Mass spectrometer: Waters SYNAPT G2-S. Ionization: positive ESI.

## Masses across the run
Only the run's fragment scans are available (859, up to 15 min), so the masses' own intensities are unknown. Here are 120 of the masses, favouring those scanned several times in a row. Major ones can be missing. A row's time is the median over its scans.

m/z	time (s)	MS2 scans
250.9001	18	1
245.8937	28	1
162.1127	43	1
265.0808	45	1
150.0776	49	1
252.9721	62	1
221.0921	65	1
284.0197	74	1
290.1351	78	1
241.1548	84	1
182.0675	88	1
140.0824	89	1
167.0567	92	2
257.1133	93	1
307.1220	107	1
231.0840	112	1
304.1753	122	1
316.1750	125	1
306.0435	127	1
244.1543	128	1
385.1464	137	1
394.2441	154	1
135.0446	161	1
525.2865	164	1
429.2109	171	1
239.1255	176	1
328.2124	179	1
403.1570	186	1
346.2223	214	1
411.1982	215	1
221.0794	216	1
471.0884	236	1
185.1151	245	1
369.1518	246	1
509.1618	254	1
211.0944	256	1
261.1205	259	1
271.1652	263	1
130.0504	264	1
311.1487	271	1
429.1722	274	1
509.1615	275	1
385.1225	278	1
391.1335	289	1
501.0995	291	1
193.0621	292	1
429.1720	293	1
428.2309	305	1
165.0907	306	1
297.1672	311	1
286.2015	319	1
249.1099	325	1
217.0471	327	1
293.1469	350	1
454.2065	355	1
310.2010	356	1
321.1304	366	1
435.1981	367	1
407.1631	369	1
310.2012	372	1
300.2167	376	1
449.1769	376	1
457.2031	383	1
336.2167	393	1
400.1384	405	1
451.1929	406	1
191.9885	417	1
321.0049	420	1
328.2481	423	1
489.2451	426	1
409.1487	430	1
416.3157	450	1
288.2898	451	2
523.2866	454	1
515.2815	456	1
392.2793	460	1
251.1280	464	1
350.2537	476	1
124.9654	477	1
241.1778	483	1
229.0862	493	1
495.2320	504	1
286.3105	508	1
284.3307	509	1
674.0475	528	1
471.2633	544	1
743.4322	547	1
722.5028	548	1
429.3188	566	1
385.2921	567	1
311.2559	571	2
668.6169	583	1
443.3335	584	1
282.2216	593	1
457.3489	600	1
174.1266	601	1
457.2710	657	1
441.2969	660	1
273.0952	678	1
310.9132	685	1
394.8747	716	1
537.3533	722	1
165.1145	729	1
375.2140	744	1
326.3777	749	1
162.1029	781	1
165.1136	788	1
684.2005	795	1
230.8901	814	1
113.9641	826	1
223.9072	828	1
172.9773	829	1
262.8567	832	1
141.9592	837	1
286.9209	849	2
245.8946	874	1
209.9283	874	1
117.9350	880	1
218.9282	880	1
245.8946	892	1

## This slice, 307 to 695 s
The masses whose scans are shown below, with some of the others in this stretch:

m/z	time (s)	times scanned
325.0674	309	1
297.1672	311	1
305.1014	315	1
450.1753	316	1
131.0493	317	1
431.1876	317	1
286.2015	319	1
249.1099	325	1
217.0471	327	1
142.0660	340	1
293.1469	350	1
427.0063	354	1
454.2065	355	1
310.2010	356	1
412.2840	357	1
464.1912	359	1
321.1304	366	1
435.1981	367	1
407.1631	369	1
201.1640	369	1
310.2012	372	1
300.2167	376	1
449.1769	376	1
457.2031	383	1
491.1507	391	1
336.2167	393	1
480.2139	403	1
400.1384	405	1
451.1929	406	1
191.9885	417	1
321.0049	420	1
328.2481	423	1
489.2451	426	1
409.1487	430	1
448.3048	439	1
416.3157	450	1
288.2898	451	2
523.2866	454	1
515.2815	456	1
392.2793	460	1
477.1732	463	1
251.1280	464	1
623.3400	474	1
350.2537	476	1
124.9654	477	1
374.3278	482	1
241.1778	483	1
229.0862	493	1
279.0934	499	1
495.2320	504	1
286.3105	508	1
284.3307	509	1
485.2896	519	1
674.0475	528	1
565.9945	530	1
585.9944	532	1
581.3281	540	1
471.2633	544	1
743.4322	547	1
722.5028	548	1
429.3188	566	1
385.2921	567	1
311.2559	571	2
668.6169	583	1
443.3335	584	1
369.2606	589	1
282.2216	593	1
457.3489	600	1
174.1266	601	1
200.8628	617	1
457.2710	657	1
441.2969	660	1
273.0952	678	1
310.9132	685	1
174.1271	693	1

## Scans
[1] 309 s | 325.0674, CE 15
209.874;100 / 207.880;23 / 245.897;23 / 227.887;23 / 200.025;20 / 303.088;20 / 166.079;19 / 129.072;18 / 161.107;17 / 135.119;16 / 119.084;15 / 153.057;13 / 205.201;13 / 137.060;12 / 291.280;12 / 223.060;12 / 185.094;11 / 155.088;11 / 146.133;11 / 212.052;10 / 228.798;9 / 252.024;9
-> Composition C16H14NaO6+; not identified further. Another ion of the same compound would help confirm this. Some main peaks are unassigned, so the spectrum may be mixed.

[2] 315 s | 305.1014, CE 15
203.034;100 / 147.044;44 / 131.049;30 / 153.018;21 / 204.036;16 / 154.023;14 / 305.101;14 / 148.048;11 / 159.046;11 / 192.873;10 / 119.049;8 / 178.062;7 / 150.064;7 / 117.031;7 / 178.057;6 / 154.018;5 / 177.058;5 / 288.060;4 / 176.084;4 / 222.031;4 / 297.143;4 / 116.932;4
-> C16H16O6, [M+H]+: Oxypeucedanin or an isomer (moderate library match). CC(C)(O)C(O)COc1c2ccoc2cc2oc(=O)ccc12. Class: Coumarins and derivatives.
Fragment ions:
  m/z 305.101 precursor
  m/z 203.034 C11H7O4+
  m/z 159.046 C10H7O2+
  m/z 147.044 C9H7O2+
  m/z 131.049 C9H7O+
  m/z 119.049 C8H7O+

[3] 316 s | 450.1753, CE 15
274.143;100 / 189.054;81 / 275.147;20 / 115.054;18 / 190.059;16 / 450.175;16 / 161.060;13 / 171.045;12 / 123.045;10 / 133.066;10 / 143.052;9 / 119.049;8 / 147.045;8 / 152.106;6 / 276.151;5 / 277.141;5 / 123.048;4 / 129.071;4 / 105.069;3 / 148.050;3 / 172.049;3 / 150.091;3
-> Likely formula C22H27NO9 ([M+H]+, ion C22H28NO9+). (p = 0.98). Likely class: Organooxygen compounds.
Candidates for C22H27NO9 [M+H]+, with the chance of each:
  O=C(O)C1OC(Oc2cc(C=CC=CC(=O)N3CCCCC3)ccc2O)C(O)C(O)C1O: 17%
  O=C(O)C1OC(Oc2ccc(C=CC=CC(=O)N3CCCCC3)cc2O)C(O)C(O)C1O (in silico): 6%
  not listed: 77%
Fragment ions:
  m/z 450.175 precursor
  m/z 277.141 C16H21O4+
  m/z 274.143 C16H20NO3+
  m/z 189.054 C11H9O3+
  m/z 171.045 C11H7O2+
  m/z 161.060 C10H9O2+
  m/z 152.106 C9H14NO+
  m/z 147.045 C9H7O2+
  m/z 133.066 C9H9O+
  m/z 129.071 C10H9+
  m/z 123.045 C7H7O2+
  m/z 119.049 C8H7O+
  m/z 115.054 C9H7+

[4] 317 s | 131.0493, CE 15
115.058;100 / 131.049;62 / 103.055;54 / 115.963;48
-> Best ion formula, uncertain: C9H7O+. Some main peaks are unassigned, so the spectrum may be mixed.

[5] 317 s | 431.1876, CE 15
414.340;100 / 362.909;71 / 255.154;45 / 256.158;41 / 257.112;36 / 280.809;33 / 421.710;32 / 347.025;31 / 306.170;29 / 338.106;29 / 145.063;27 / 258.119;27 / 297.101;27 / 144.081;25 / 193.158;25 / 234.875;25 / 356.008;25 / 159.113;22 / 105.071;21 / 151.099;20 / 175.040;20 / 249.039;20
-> Losses from the precursor: C6H8O6 to 255.154. Fragments with one fitting formula: 144.081 C10H10N+.

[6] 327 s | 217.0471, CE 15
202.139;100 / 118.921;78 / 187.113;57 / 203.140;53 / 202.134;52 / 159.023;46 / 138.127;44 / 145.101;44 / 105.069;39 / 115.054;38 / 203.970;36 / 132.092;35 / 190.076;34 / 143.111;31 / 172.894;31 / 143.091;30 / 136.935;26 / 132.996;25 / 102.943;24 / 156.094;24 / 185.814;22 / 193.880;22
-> Best ion formula, uncertain: C10H10NaO4+. Another ion of the same compound would help confirm this. Some main peaks are unassigned, so the spectrum may be mixed. The spectrum may be mixed.

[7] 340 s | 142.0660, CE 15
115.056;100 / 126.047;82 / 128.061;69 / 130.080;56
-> Composition C10H8N+; not identified further. A better scan would help confirm this. The spectrum may be mixed.

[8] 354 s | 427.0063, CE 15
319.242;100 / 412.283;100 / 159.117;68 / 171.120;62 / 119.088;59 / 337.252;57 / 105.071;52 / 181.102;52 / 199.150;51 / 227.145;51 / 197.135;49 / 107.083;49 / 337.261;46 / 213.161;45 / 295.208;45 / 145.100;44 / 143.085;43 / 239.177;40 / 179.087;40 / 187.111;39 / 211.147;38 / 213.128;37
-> Fragments with one fitting formula: 159.117 C12H15+, 105.071 C8H9+.

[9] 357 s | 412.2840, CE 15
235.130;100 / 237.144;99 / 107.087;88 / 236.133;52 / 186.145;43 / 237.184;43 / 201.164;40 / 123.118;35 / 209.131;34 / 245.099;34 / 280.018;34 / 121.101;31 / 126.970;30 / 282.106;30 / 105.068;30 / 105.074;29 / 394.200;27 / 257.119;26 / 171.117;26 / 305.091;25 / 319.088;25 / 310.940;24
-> Fragments with one fitting formula: 171.117 C13H15+, 123.118 C9H15+, 107.087 C8H11+.

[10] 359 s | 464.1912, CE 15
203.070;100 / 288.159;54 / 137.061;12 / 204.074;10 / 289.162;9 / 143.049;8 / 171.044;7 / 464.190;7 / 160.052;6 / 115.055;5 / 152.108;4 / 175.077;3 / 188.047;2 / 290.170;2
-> Likely formula C23H29NO9 ([M+H]+, ion C23H30NO9+). (p = 0.95). Likely class: Organooxygen compounds.
Candidates for C23H29NO9 [M+H]+, with the chance of each:
  COc1cc(C=CC=CC(=O)N2CCCCC2)ccc1OC1OC(C(=O)O)C(O)C(O)C1O (in silico): 21%
  COc1ccc(C=CC=CC(=O)N2CCCCC2)cc1OC1OC(C(=O)O)C(O)C(O)C1O (in silico): 3%
  not listed: 76%
Fragment ions:
  m/z 464.190 precursor
  m/z 288.159 C17H22NO3+
  m/z 203.070 C12H11O3+
  m/z 171.044 C11H7O2+
  m/z 152.108 C9H14NO+
  m/z 143.049 C10H7O+
  m/z 137.061 C8H9O2+
  m/z 115.055 C9H7+

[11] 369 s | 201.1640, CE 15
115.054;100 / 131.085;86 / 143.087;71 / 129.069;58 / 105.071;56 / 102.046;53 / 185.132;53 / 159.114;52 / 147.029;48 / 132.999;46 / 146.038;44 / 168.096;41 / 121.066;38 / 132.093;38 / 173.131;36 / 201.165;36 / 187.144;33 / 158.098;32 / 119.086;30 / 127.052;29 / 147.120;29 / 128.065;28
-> Best ion formula, uncertain: C15H21+. Some main peaks are unassigned, so the spectrum may be mixed.

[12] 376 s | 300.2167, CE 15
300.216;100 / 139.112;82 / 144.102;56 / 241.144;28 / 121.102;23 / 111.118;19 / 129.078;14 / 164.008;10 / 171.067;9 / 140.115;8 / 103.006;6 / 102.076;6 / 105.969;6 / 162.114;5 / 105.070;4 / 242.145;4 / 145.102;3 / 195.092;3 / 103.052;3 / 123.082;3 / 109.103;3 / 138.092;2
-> Composition C16H30NO4+; not identified further. (p = 1.00). Likely class: Fatty Acyls.
Fragment ions:
  m/z 300.216 precursor
  m/z 241.144 C13H21O4+ (C3H9N lost)
  m/z 144.102 C7H14NO2+
  m/z 139.112 C9H15O+
  m/z 121.102 C9H13+
  m/z 111.118 C8H15+
  m/z 105.070 C8H9+

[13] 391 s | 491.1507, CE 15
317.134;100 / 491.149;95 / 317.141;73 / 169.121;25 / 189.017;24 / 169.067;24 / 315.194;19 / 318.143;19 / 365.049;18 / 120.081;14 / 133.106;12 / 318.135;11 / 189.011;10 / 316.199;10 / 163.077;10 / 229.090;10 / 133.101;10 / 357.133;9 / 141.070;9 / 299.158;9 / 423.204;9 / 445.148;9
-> Fragments with one fitting formula: 141.070 C11H9+. Candidate ion formulas, none certain: C20H31N2O8S2+ 0.09.

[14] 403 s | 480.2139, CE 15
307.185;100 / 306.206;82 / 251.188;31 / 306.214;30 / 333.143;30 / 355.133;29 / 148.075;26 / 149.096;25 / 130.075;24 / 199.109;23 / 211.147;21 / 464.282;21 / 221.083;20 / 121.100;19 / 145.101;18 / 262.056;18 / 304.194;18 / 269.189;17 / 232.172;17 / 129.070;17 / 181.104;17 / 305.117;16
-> Fragments with one fitting formula: 129.070 C10H9+.

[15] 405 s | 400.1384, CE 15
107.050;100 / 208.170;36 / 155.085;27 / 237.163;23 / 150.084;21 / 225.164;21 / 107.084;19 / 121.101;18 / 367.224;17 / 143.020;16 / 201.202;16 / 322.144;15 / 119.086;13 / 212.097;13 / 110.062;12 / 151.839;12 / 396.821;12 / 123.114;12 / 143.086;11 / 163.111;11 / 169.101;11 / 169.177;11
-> Fragments with one fitting formula: 169.101 C13H13+, 143.086 C11H11+, 119.086 C9H11+.

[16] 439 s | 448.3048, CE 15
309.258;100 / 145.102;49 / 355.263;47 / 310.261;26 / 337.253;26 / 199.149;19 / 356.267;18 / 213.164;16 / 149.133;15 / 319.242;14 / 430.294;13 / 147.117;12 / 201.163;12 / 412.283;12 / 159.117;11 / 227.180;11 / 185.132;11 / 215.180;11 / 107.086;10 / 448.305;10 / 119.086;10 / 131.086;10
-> Composition C26H42NO5+; not identified further. (p = 1.00). Likely class: Steroids and steroid derivatives.
Fragment ions:
  m/z 448.305 precursor
  m/z 430.294 C26H40NO4+ (H2O lost)
  m/z 412.283 C26H38NO3+ (2 H2O lost)
  m/z 355.263 C24H35O2+ (C2H7NO3 lost)
  m/z 337.253 C24H33O+
  m/z 319.242 C24H31+
  m/z 309.258 C23H33+
  m/z 227.180 C17H23+
  m/z 215.180 C16H23+
  m/z 213.164 C16H21+
  m/z 201.163 C15H21+
  m/z 199.149 C15H19+
  m/z 185.132 C14H17+
  m/z 159.117 C12H15+
  m/z 149.133 C11H17+
  m/z 147.117 C11H15+
  m/z 145.102 C11H13+
  m/z 131.086 C10H11+
  m/z 119.086 C9H11+
  m/z 107.086 C8H11+

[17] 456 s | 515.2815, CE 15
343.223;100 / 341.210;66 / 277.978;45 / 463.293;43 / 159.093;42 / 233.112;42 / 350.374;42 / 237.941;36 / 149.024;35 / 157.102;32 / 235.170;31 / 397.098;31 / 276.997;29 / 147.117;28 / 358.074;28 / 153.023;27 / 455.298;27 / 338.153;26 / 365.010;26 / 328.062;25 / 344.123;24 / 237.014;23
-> Fragments with one fitting formula: 157.102 C12H13+, 147.117 C11H15+.

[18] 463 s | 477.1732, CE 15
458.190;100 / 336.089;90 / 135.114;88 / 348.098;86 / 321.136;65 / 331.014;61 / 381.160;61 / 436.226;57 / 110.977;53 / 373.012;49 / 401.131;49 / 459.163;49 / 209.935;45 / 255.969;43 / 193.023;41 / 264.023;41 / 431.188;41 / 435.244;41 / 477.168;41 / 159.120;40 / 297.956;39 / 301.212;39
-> Composition C22H30NaO10+; not identified further. A better scan would help confirm this. Some main peaks are unassigned, so the spectrum may be mixed.

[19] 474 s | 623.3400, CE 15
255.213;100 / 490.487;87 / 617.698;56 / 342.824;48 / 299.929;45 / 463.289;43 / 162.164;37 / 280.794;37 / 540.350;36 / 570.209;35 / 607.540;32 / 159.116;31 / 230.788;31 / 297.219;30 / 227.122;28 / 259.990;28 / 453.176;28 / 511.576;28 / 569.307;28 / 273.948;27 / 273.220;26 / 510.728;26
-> Composition C33H51O11+; not identified further. A better scan would help confirm this. Some main peaks are unassigned, so the spectrum may be mixed.

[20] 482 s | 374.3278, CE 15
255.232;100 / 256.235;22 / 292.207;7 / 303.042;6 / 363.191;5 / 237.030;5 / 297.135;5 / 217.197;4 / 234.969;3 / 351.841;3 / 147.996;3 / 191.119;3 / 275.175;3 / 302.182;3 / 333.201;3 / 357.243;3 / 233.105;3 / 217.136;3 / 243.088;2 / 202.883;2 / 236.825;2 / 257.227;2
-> [M]+ of C21H44NO4; probably bis(2-hydroxyethyl)-methyl-(2-tetradecanoyloxyethyl)azanium, CCCCCCCCCCCCCC(=O)OCC[N+](C)(CCO)CCO or a near isomer. A better scan would help confirm this. (p = 0.70).
Fragment ions:
  m/z 255.232 C16H31O2+

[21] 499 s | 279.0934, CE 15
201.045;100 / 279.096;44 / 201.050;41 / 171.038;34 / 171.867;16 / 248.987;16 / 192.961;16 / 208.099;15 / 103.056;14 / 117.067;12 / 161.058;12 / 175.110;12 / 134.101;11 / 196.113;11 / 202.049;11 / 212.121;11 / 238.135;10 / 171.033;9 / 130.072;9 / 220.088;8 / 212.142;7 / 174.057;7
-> Composition C18H16OP+; not identified further. Some main peaks are unassigned, so the spectrum may be mixed. The spectrum may be mixed.

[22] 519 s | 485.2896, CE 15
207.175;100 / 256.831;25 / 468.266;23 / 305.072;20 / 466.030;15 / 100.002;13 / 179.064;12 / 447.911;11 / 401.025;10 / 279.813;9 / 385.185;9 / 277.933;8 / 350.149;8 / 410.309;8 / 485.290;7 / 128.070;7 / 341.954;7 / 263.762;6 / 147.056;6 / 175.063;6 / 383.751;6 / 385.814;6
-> Fragments with one fitting formula: 100.002 C3H2NO3+. The spectrum may be mixed.

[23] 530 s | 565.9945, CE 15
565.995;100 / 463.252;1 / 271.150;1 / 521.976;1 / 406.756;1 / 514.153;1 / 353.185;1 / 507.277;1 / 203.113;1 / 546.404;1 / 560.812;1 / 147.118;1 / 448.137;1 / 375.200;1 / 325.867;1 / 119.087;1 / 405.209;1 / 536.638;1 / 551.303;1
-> Reads as multiply charged ion. Another ion of the same compound would help confirm this. (p = 0.90) The spectrum may be mixed.

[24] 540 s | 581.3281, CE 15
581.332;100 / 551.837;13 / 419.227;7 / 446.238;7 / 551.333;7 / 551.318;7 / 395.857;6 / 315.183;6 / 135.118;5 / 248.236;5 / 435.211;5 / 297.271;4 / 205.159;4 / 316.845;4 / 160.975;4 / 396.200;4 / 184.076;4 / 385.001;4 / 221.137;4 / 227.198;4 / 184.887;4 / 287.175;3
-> Losses from the precursor: CH2O to 551.318. Fragments with one fitting formula: 135.118 C10H15+. The spectrum may be mixed.

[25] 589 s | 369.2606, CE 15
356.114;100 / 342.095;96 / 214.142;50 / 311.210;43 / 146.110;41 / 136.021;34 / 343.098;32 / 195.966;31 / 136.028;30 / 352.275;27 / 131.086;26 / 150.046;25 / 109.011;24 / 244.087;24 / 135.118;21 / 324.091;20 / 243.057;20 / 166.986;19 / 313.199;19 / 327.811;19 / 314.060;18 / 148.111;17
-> Losses from the precursor: C4H8 to 313.199. Fragments with one fitting formula: 135.118 C10H15+, 131.086 C10H11+.

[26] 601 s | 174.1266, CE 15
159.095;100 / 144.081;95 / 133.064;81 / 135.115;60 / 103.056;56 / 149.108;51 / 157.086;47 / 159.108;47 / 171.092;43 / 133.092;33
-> Composition C12H16N+; not identified further. A better scan would help confirm this. Some main peaks are unassigned, so the spectrum may be mixed. The spectrum may be mixed.

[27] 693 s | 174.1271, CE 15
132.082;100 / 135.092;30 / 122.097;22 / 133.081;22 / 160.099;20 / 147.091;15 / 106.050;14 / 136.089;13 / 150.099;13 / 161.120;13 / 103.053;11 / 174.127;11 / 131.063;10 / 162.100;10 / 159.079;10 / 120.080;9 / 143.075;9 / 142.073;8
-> Composition C12H16N+; not identified further. A better scan would help confirm this. Some main peaks are unassigned, so the spectrum may be mixed. The spectrum may be mixed.

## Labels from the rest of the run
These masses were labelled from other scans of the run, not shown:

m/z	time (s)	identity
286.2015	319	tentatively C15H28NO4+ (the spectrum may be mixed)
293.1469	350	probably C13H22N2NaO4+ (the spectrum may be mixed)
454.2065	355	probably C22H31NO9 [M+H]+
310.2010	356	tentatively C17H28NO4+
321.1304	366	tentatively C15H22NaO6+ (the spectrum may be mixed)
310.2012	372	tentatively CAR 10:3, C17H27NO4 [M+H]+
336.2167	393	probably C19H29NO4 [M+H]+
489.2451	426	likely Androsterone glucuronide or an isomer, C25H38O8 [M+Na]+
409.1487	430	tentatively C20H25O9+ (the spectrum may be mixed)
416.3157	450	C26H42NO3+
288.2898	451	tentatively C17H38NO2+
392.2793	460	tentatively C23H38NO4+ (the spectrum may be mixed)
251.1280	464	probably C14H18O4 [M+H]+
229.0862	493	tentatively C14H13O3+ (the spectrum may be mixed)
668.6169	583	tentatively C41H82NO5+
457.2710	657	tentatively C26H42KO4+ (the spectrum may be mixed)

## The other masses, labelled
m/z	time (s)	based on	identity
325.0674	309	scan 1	probably C16H14NaO6+ (the spectrum may be mixed)
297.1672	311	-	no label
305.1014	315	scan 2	tentatively Oxypeucedanin or an isomer, C16H16O6 [M+H]+
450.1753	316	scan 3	probably C22H27NO9 [M+H]+
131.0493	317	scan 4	tentatively C9H7O+ (the spectrum may be mixed)
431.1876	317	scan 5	no label
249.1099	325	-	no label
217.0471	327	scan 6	tentatively C10H10NaO4+ (the spectrum may be mixed)
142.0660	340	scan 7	probably C10H8N+ (the spectrum may be mixed)
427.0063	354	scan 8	no label
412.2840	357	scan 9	no label
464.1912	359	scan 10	probably C23H29NO9 [M+H]+
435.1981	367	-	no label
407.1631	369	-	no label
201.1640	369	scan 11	tentatively C15H21+ (the spectrum may be mixed)
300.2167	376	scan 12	C16H30NO4+
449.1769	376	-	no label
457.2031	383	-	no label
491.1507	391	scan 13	no label
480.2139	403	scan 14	no label
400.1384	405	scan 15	no label
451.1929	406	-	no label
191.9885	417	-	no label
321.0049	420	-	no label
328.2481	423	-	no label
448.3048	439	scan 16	C26H42NO5+
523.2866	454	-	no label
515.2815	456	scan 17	no label
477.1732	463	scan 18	probably C22H30NaO10+ (the spectrum may be mixed)
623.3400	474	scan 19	probably C33H51O11+ (the spectrum may be mixed)
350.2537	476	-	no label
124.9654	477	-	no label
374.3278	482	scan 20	likely bis(2-hydroxyethyl)-methyl-(2-tetradecanoyloxyethyl)azanium or an isomer, C21H44NO4 [M]+, usually a lab contaminant
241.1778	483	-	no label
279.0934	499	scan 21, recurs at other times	probably C18H16OP+ (the spectrum may be mixed) (perhaps background, or a peak's tail)
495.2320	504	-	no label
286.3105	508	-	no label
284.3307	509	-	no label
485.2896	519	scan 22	no label
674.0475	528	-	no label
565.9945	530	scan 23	probably a multiply charged ion
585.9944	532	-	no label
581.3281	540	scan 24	no label
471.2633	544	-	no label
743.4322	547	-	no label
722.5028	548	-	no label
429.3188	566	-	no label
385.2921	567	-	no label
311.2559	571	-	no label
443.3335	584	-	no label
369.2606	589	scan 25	no label
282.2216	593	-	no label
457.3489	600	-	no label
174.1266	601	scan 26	probably C12H16N+ (the spectrum may be mixed)
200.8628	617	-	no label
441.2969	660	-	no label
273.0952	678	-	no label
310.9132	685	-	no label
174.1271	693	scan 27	probably C12H16N+ (the spectrum may be mixed)